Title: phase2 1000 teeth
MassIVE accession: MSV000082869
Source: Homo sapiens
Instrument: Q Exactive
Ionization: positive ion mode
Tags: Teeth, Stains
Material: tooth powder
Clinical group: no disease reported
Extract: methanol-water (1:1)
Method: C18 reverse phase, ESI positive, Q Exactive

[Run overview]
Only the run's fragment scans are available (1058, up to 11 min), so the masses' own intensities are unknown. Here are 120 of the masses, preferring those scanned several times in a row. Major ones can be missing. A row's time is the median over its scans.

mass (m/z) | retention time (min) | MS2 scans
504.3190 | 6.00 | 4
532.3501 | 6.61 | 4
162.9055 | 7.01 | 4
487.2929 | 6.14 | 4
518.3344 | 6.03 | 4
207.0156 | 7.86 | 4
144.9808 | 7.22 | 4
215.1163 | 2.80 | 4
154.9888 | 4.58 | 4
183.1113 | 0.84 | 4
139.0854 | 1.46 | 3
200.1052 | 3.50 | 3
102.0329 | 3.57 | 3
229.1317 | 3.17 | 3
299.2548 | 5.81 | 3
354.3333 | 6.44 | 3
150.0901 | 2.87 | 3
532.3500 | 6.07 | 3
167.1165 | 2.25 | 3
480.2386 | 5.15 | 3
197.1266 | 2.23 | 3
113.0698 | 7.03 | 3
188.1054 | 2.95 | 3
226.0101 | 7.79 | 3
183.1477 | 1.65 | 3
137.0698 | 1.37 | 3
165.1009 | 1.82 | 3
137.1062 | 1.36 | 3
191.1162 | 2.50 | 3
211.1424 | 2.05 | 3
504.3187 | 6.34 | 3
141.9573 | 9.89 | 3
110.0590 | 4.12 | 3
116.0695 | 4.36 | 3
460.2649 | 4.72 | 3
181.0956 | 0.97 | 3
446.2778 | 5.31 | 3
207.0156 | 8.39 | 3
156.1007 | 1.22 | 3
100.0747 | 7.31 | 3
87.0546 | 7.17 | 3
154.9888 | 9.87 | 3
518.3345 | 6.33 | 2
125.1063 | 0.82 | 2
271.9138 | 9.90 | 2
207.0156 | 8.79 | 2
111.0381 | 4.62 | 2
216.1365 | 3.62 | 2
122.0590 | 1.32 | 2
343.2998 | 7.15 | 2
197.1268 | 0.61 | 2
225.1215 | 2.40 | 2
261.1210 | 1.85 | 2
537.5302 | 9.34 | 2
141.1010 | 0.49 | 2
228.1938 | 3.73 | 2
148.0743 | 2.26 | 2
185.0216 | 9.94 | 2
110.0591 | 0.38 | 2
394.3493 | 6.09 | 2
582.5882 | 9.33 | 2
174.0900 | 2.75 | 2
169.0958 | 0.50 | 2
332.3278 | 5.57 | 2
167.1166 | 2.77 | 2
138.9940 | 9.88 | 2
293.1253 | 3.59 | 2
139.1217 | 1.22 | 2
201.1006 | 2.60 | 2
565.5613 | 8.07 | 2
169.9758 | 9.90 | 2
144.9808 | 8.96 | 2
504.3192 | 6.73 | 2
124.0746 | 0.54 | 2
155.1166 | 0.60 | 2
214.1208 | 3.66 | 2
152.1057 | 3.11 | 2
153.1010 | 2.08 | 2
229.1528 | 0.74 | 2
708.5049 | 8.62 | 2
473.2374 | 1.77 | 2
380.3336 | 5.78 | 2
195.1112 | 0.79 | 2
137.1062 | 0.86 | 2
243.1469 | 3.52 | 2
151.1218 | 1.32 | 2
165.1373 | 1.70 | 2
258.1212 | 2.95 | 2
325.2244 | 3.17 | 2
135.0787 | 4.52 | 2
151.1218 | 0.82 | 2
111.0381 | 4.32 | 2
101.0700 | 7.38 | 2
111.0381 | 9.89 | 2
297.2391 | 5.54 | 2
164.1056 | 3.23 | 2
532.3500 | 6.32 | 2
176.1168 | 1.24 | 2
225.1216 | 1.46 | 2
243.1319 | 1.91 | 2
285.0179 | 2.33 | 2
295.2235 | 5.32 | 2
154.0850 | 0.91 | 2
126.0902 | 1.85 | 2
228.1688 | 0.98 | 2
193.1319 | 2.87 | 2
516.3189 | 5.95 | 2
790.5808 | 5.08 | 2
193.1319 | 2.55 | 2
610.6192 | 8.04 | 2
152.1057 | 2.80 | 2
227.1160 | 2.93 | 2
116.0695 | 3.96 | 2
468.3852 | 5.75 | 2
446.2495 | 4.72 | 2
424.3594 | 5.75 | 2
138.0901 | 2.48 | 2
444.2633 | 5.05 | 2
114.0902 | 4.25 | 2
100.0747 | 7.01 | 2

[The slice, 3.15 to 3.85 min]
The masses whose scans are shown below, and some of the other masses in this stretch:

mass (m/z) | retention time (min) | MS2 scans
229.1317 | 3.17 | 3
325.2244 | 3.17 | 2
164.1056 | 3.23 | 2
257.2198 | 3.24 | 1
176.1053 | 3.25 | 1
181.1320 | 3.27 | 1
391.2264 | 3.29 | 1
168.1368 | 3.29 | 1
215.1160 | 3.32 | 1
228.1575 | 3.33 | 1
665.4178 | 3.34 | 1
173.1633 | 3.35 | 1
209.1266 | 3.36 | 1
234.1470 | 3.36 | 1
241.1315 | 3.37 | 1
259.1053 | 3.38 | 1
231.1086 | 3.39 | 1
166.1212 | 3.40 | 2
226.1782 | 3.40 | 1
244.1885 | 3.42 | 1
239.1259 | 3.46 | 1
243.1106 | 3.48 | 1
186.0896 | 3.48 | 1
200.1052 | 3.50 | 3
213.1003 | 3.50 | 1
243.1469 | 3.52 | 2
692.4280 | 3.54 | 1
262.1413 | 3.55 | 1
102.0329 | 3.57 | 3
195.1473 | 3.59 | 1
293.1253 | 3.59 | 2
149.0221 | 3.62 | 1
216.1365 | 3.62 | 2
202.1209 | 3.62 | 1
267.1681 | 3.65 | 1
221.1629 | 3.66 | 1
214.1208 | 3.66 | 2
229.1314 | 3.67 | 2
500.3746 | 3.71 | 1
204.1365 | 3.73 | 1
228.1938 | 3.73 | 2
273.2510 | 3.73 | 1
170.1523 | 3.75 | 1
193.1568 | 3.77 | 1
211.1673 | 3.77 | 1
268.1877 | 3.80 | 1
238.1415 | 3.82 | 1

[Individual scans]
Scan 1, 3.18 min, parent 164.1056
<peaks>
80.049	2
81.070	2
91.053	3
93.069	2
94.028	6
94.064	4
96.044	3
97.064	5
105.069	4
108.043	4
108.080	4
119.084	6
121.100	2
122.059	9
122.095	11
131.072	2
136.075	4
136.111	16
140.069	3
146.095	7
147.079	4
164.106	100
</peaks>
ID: Ion formula C10H14NO+; adduct and structure open. Estimated probability 0.99.
Peaks: 80.049 C5H6N+; 81.070 C6H9+; 91.053 C7H7+; 93.069 C7H9+; 94.028 C5H4NO+; 94.064 C6H8N+; 96.044 C5H6NO+; 97.064 C6H9O+; 105.069 C8H9+; 108.043 C6H6NO+; 108.080 C7H10N+; 119.084 C9H11+; 121.100 C9H13+; 122.059 C7H8NO+; 122.095 C8H12N+; 131.072 C9H9N+•; 136.075 C8H10NO+; 136.111 C9H14N+; 146.095 C10H12N+; 147.079 C10H11O+; 164.106 precursor

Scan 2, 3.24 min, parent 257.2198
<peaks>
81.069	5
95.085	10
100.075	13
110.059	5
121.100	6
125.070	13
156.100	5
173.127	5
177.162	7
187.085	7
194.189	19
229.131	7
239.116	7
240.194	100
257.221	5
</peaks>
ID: C14H29N2O2+; most likely C14H28N2O2 as [M+H]+. No structure assigned. Estimated probability 0.82.
Candidates for C14H28N2O2 [M+H]+, with the chance of each: tetradecanediamide, NC(=O)CCCCCCCCCCCCC(N)=O: 20%; other: 80%
Peaks: 81.069 C6H9+; 95.085 C7H11+; 100.075 C5H10NO+; 110.059 C6H8NO+; 121.100 C9H13+; 125.070 C6H9N2O+; 156.100 C8H14NO2+; 173.127 C8H17N2O2+; 177.162 C13H21+; 194.189 C13H24N+; 240.194 C14H26NO2+; 257.221 precursor

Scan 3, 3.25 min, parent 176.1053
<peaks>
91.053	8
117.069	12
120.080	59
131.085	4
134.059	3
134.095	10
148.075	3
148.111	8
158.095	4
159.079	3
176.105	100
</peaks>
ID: Ion formula C11H14NO+; adduct and structure open. Estimated probability 1.00.
Peaks: 91.053 C7H7+; 117.069 C9H9+; 120.080 C8H10N+; 131.085 C10H11+; 134.059 C8H8NO+; 134.095 C9H12N+; 148.075 C9H10NO+; 148.111 C10H14N+; 158.095 C11H12N+; 159.079 C11H11O+; 176.105 precursor

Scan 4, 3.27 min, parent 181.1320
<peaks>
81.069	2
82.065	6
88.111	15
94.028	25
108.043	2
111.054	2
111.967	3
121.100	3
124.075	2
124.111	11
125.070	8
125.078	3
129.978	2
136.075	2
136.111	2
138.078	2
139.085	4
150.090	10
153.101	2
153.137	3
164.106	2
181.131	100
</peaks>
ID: Ion formula C10H17N2O+; adduct and structure open. Estimated probability 0.97.
Peaks: 81.069 C6H9+; 82.065 C5H8N+; 88.111 C5H14N+; 94.028 C5H4NO+; 108.043 C6H6NO+; 111.054 C5H7N2O+; 121.100 C9H13+; 124.075 C7H10NO+; 124.111 C8H14N+; 125.070 C6H9N2O+; 136.075 C8H10NO+; 136.111 C9H14N+; 139.085 C7H11N2O+; 150.090 C9H12NO+; 153.101 C8H13N2O+; 153.137 C9H17N2+; 164.106 C10H14NO+; 181.131 precursor

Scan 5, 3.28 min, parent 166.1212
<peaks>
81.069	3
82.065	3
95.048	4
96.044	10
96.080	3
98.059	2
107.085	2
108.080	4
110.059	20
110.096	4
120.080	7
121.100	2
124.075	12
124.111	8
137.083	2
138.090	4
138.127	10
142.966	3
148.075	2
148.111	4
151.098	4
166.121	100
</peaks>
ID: Ion formula C10H16NO+; adduct and structure open. Estimated probability 0.99.
Peaks: 81.069 C6H9+; 82.065 C5H8N+; 95.048 C6H7O+; 96.044 C5H6NO+; 96.080 C6H10N+; 98.059 C5H8NO+; 107.085 C8H11+; 108.080 C7H10N+; 110.059 C6H8NO+; 110.096 C7H12N+; 120.080 C8H10N+; 121.100 C9H13+; 124.075 C7H10NO+; 124.111 C8H14N+; 137.083 C8H11NO+•; 138.090 C8H12NO+; 138.127 C9H16N+; 148.111 C10H14N+; 151.098 C9H13NO+•; 166.121 precursor

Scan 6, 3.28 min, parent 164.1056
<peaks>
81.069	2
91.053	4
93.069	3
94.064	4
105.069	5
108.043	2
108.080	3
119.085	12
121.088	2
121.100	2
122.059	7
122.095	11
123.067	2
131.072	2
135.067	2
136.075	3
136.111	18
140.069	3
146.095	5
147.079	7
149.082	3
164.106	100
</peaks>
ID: C10H14NO+; most likely C10H13NO as [M+H]+. No structure assigned. Estimated probability 0.75.
Peaks: 81.069 C6H9+; 91.053 C7H7+; 93.069 C7H9+; 94.064 C6H8N+; 105.069 C8H9+; 108.043 C6H6NO+; 108.080 C7H10N+; 119.085 C9H11+; 121.100 C9H13+; 122.059 C7H8NO+; 122.095 C8H12N+; 123.067 C7H9NO+•; 131.072 C9H9N+•; 135.067 C8H9NO+•; 136.075 C8H10NO+; 136.111 C9H14N+; 146.095 C10H12N+; 147.079 C10H11O+; 149.082 C9H11NO+•; 164.106 precursor

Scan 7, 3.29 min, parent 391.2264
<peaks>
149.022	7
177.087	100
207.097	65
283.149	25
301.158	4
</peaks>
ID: Neutral formula C15H30N6O6 ([M+H]+); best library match Hexa(methoxymethyl)melamine, SMILES COCN(COC)c1nc(N(COC)COC)nc(N(COC)COC)n1. Class: Organic nitrogen compounds / Organonitrogen compounds.
Peaks: 177.087 C7H9N6+; 207.097 C8H11N6O+; 301.158 C11H21N6O4+

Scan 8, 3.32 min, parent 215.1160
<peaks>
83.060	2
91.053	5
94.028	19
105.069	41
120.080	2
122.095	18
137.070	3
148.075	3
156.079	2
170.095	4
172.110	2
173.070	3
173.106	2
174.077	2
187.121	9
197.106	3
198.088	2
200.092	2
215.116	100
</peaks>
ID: C13H15N2O+; most likely C13H14N2O as [M+H]+. No structure assigned. Estimated probability 0.81.
Peaks: 83.060 C4H7N2+; 91.053 C7H7+; 94.028 C5H4NO+; 105.069 C8H9+; 120.080 C8H10N+; 122.095 C8H12N+; 137.070 C7H9N2O+; 148.075 C9H10NO+; 156.079 C11H10N+; 170.095 C12H12N+; 172.110 C12H14N+; 173.070 C10H9N2O+; 173.106 C11H13N2+; 187.121 C12H15N2+; 197.106 C13H13N2+; 215.116 precursor

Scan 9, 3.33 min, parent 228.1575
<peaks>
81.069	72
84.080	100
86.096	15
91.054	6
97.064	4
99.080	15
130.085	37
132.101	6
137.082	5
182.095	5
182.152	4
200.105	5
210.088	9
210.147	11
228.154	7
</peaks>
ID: C12H22NO3+; most likely C12H21NO3 as [M+H]+. No structure assigned. Estimated probability 0.92. Class: Carboxylic acids and derivatives.
Peaks: 81.069 C6H9+; 84.080 C5H10N+; 86.096 C5H12N+; 91.054 C7H7+; 97.064 C6H9O+; 99.080 C6H11O+; 130.085 C6H12NO2+; 132.101 C6H14NO2+; 182.152 C11H20NO+; 210.147 C12H20NO2+

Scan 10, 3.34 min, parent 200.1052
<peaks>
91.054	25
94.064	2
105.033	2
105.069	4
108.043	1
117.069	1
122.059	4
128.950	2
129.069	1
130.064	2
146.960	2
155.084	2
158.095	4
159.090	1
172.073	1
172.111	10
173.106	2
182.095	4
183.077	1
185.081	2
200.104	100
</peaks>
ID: Ion formula C13H14NO+; adduct and structure open. Estimated probability 0.99.
Peaks: 91.054 C7H7+; 94.064 C6H8N+; 105.033 C7H5O+; 105.069 C8H9+; 108.043 C6H6NO+; 117.069 C9H9+; 122.059 C7H8NO+; 129.069 C10H9+; 130.064 C9H8N+; 155.084 C12H11+; 158.095 C11H12N+; 172.073 C11H10NO+; 172.111 C12H14N+; 182.095 C13H12N+; 200.104 precursor

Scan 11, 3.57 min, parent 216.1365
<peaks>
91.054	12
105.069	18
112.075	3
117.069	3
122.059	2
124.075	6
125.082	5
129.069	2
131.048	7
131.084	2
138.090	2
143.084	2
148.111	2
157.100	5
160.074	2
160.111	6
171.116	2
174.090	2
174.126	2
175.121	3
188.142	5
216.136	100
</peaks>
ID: C14H18NO+; most likely C14H17NO as [M+H]+. No structure assigned. Estimated probability 0.82.
Peaks: 91.054 C7H7+; 105.069 C8H9+; 112.075 C6H10NO+; 117.069 C9H9+; 122.059 C7H8NO+; 124.075 C7H10NO+; 129.069 C10H9+; 131.048 C9H7O+; 131.084 C10H11+; 138.090 C8H12NO+; 143.084 C11H11+; 148.111 C10H14N+; 157.100 C12H13+; 160.074 C10H10NO+; 160.111 C11H14N+; 171.116 C13H15+; 174.090 C11H12NO+; 174.126 C12H16N+; 188.142 C13H18N+; 216.136 precursor

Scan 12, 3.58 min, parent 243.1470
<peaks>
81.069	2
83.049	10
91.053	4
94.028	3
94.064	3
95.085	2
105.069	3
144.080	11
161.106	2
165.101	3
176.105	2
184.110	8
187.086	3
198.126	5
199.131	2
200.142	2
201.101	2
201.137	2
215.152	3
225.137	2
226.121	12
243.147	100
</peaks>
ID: C15H19N2O+; most likely C15H18N2O as [M+H]+. No structure assigned. Estimated probability 0.82.
Peaks: 81.069 C6H9+; 83.049 C5H7O+; 91.053 C7H7+; 94.028 C5H4NO+; 94.064 C6H8N+; 95.085 C7H11+; 105.069 C8H9+; 144.080 C10H10N+; 161.106 C10H13N2+; 165.101 C9H13N2O+; 176.105 C11H14NO+; 184.110 C13H14N+; 187.086 C11H11N2O+; 198.126 C14H16N+; 200.142 C14H18N+; 201.101 C12H13N2O+; 201.137 C13H17N2+; 215.152 C14H19N2+; 225.137 C15H17N2+; 226.121 C15H16NO+; 243.147 precursor

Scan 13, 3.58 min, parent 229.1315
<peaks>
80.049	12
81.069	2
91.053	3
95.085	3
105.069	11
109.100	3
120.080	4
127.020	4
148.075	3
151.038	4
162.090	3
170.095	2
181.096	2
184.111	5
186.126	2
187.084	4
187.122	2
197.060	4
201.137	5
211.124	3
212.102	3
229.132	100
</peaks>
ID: Ion formula C14H17N2O+; adduct and structure open. Estimated probability 0.99.
Peaks: 80.049 C5H6N+; 81.069 C6H9+; 91.053 C7H7+; 95.085 C7H11+; 105.069 C8H9+; 109.100 C8H13+; 120.080 C8H10N+; 148.075 C9H10NO+; 162.090 C10H12NO+; 170.095 C12H12N+; 184.111 C13H14N+; 186.126 C13H16N+; 187.084 C11H11N2O+; 187.122 C12H15N2+; 201.137 C13H17N2+; 229.132 precursor

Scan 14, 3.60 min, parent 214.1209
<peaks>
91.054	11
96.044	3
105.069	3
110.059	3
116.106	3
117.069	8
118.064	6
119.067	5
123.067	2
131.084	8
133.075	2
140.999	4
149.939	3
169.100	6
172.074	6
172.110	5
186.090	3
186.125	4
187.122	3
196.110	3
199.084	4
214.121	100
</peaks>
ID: Ion formula C14H16NO+; adduct and structure open. Estimated probability 0.91.
Peaks: 91.054 C7H7+; 96.044 C5H6NO+; 105.069 C8H9+; 110.059 C6H8NO+; 117.069 C9H9+; 118.064 C8H8N+; 123.067 C7H9NO+•; 131.084 C10H11+; 169.100 C13H13+; 172.074 C11H10NO+; 172.110 C12H14N+; 186.090 C12H12NO+; 186.125 C13H16N+; 196.110 C14H14N+; 214.121 precursor

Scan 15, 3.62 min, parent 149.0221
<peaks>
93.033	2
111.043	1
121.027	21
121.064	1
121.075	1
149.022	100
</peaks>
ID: Ion formula C8H5O3+; adduct and structure open. Estimated probability 0.99.
Peaks: 93.033 C6H5O+; 121.027 C7H5O2+; 149.022 precursor

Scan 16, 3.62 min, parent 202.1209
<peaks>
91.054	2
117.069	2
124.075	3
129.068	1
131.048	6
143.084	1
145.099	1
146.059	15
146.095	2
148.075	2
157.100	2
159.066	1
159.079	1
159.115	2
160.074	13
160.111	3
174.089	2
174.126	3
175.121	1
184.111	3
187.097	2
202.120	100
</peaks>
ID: Ion formula C13H16NO+; adduct and structure open. Estimated probability 0.99.
Peaks: 91.054 C7H7+; 117.069 C9H9+; 124.075 C7H10NO+; 129.068 C10H9+; 131.048 C9H7O+; 143.084 C11H11+; 145.099 C11H13+; 146.059 C9H8NO+; 146.095 C10H12N+; 148.075 C9H10NO+; 157.100 C12H13+; 159.079 C11H11O+; 159.115 C12H15+; 160.074 C10H10NO+; 160.111 C11H14N+; 174.089 C11H12NO+; 174.126 C12H16N+; 184.111 C13H14N+; 187.097 C12H13NO+•; 202.120 precursor

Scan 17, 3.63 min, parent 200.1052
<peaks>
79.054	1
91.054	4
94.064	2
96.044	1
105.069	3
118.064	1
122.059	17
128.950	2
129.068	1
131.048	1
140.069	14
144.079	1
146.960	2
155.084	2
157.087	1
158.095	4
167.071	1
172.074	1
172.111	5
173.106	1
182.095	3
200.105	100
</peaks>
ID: Ion formula C13H14NO+; adduct and structure open. Estimated probability 0.99.
Peaks: 79.054 C6H7+; 91.054 C7H7+; 94.064 C6H8N+; 96.044 C5H6NO+; 105.069 C8H9+; 118.064 C8H8N+; 122.059 C7H8NO+; 129.068 C10H9+; 131.048 C9H7O+; 144.079 C10H10N+; 155.084 C12H11+; 158.095 C11H12N+; 172.074 C11H10NO+; 172.111 C12H14N+; 182.095 C13H12N+; 200.105 precursor

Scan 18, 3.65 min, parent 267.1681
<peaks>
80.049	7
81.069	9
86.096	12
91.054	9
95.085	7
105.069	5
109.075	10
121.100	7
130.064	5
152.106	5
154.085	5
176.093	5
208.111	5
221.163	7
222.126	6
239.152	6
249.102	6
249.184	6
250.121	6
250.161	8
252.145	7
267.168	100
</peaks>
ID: Ion formula C14H23N2O3+; adduct and structure open. Estimated probability 0.93.
Peaks: 80.049 C5H6N+; 81.069 C6H9+; 86.096 C5H12N+; 91.054 C7H7+; 95.085 C7H11+; 105.069 C8H9+; 109.075 C6H9N2+; 121.100 C9H13+; 130.064 C9H8N+; 152.106 C9H14NO+; 154.085 C8H12NO2+; 176.093 C10H12N2O+•; 221.163 C13H21N2O+; 252.145 C13H20N2O3+•; 267.168 precursor

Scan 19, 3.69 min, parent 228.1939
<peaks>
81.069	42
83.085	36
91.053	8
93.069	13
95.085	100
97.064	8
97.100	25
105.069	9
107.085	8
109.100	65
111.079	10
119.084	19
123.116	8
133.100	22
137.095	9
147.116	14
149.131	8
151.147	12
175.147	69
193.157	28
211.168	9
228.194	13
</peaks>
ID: Ion formula C13H26NO2+; adduct and structure open. Estimated probability 1.00. Class: Fatty Acyls.
Peaks: 81.069 C6H9+; 83.085 C6H11+; 91.053 C7H7+; 93.069 C7H9+; 95.085 C7H11+; 97.064 C6H9O+; 97.100 C7H13+; 105.069 C8H9+; 107.085 C8H11+; 109.100 C8H13+; 111.079 C7H11O+; 119.084 C9H11+; 123.116 C9H15+; 133.100 C10H13+; 147.116 C11H15+; 149.131 C11H17+; 151.147 C11H19+; 175.147 C13H19+; 193.157 C13H21O+; 211.168 C13H23O2+; 228.194 precursor

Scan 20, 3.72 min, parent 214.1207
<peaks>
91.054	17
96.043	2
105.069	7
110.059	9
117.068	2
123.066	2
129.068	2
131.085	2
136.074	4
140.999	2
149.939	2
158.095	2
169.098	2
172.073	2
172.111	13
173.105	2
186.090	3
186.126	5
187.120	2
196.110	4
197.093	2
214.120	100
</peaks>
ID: Ion formula C14H16NO+; adduct and structure open. Estimated probability 1.00.
Peaks: 91.054 C7H7+; 96.043 C5H6NO+; 105.069 C8H9+; 110.059 C6H8NO+; 117.068 C9H9+; 123.066 C7H9NO+•; 131.085 C10H11+; 136.074 C8H10NO+; 158.095 C11H12N+; 172.111 C12H14N+; 186.090 C12H12NO+; 186.126 C13H16N+; 196.110 C14H14N+; 214.120 precursor

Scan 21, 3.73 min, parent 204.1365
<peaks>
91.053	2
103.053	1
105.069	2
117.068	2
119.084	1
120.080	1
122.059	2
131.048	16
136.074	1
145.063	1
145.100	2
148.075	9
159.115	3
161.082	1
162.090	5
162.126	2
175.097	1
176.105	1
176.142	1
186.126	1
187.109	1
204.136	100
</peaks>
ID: Ion formula C13H18NO+; adduct and structure open. Estimated probability 0.99.
Peaks: 91.053 C7H7+; 103.053 C8H7+; 105.069 C8H9+; 117.068 C9H9+; 119.084 C9H11+; 120.080 C8H10N+; 122.059 C7H8NO+; 131.048 C9H7O+; 136.074 C8H10NO+; 145.063 C10H9O+; 145.100 C11H13+; 148.075 C9H10NO+; 159.115 C12H15+; 162.090 C10H12NO+; 162.126 C11H16N+; 176.105 C11H14NO+; 176.142 C12H18N+; 186.126 C13H16N+; 204.136 precursor

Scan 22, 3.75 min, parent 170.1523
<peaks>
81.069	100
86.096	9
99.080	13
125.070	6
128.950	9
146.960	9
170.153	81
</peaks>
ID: Ion formula C10H20NO+; adduct and structure open. Estimated probability 0.99.
Peaks: 81.069 C6H9+; 86.096 C5H12N+; 99.080 C6H11O+; 170.153 precursor

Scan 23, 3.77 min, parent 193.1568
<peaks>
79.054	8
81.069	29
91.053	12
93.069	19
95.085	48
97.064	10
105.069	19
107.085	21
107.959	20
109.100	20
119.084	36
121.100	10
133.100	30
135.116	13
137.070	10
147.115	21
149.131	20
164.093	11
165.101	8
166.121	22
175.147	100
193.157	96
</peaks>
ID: Ion formula C13H21O+; adduct and structure open. Possibly formed in the source. Estimated probability 1.00.
Peaks: 79.054 C6H7+; 81.069 C6H9+; 91.053 C7H7+; 93.069 C7H9+; 95.085 C7H11+; 97.064 C6H9O+; 105.069 C8H9+; 107.085 C8H11+; 109.100 C8H13+; 119.084 C9H11+; 121.100 C9H13+; 133.100 C10H13+; 135.116 C10H15+; 147.115 C11H15+; 149.131 C11H17+; 175.147 C13H19+; 193.157 precursor

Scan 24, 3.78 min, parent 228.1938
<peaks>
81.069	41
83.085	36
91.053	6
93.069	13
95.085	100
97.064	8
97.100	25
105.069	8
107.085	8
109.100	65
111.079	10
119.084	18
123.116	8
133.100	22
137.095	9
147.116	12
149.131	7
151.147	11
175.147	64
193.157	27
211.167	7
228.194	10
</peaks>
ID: Ion formula C13H26NO2+; adduct and structure open. Estimated probability 1.00. Class: Fatty Acyls.
Peaks: 81.069 C6H9+; 83.085 C6H11+; 91.053 C7H7+; 93.069 C7H9+; 95.085 C7H11+; 97.064 C6H9O+; 97.100 C7H13+; 105.069 C8H9+; 107.085 C8H11+; 109.100 C8H13+; 111.079 C7H11O+; 119.084 C9H11+; 123.116 C9H15+; 133.100 C10H13+; 147.116 C11H15+; 149.131 C11H17+; 151.147 C11H19+; 175.147 C13H19+; 193.157 C13H21O+; 211.167 C13H23O2+; 228.194 precursor

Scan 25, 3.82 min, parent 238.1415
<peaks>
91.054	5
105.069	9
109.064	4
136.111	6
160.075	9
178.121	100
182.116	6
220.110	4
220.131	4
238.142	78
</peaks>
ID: C13H20NO3+; most likely C13H19NO3 as [M+H]+. No structure assigned. Estimated probability 0.73.
Peaks: 91.054 C7H7+; 105.069 C8H9+; 109.064 C7H9O+; 136.111 C9H14N+; 160.075 C10H10NO+; 178.121 C11H16NO+; 182.116 C10H16NO2+; 220.131 C13H18NO2+; 238.142 precursor

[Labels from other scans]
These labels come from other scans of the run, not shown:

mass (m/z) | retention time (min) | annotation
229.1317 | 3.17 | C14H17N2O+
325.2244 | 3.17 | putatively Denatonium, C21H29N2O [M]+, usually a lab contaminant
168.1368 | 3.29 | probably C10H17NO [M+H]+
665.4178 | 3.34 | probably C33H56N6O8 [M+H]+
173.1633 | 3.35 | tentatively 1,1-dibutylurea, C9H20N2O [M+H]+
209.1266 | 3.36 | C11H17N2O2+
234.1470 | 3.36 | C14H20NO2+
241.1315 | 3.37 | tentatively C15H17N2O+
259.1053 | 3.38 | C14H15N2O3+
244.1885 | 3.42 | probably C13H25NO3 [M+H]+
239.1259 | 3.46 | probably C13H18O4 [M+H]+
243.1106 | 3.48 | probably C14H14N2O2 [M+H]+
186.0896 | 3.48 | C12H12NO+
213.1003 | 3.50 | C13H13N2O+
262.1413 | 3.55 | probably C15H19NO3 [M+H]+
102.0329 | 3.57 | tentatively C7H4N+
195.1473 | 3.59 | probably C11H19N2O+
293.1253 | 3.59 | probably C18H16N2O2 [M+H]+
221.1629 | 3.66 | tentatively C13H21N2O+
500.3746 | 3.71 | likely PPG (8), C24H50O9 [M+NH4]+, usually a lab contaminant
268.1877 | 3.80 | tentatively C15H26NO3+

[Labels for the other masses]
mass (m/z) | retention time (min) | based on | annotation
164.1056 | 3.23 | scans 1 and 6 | probably C10H13NO [M+H]+
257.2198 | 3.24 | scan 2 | probably C14H28N2O2 [M+H]+
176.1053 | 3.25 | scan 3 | C11H14NO+
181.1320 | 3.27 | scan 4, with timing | probably [M+NH4]+ of the molecule that gives 164.1056 (C10H13NO)
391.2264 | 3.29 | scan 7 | putatively Hexa(methoxymethyl)melamine, C15H30N6O6 [M+H]+, usually a lab contaminant
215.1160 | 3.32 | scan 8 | probably C13H14N2O [M+H]+
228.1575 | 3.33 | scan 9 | probably C12H21NO3 [M+H]+
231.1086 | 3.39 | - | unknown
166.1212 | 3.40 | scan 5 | C10H16NO+
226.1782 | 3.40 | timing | probably [M+H-H2O]+ of the molecule that gives 244.1885 (C13H25NO3)
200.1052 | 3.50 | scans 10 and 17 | C13H14NO+
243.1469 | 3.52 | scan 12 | probably C15H18N2O [M+H]+
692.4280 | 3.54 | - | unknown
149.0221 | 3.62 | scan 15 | C8H5O3+
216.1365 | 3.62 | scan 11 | probably C14H17NO [M+H]+
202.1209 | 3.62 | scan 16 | C13H16NO+
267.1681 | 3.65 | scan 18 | C14H23N2O3+
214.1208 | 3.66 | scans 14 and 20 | C14H16NO+
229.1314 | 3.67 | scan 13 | C14H17N2O+
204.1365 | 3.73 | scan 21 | C13H18NO+
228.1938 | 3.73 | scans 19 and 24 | C13H26NO2+
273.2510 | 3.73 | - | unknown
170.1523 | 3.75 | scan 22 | C10H20NO+
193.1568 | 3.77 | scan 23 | C13H21O+
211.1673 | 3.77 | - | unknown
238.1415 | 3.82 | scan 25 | probably C13H19NO3 [M+H]+

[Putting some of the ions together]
- At 3.23 min, 2 masses probably come from one molecule, C10H13NO: 164.1056 [M+H]+ and 181.1320 [M+NH4]+.
- At 3.42 min, 2 masses probably come from one molecule, C13H25NO3: 244.1885 [M+H]+ and 226.1782 [M+H-H2O]+.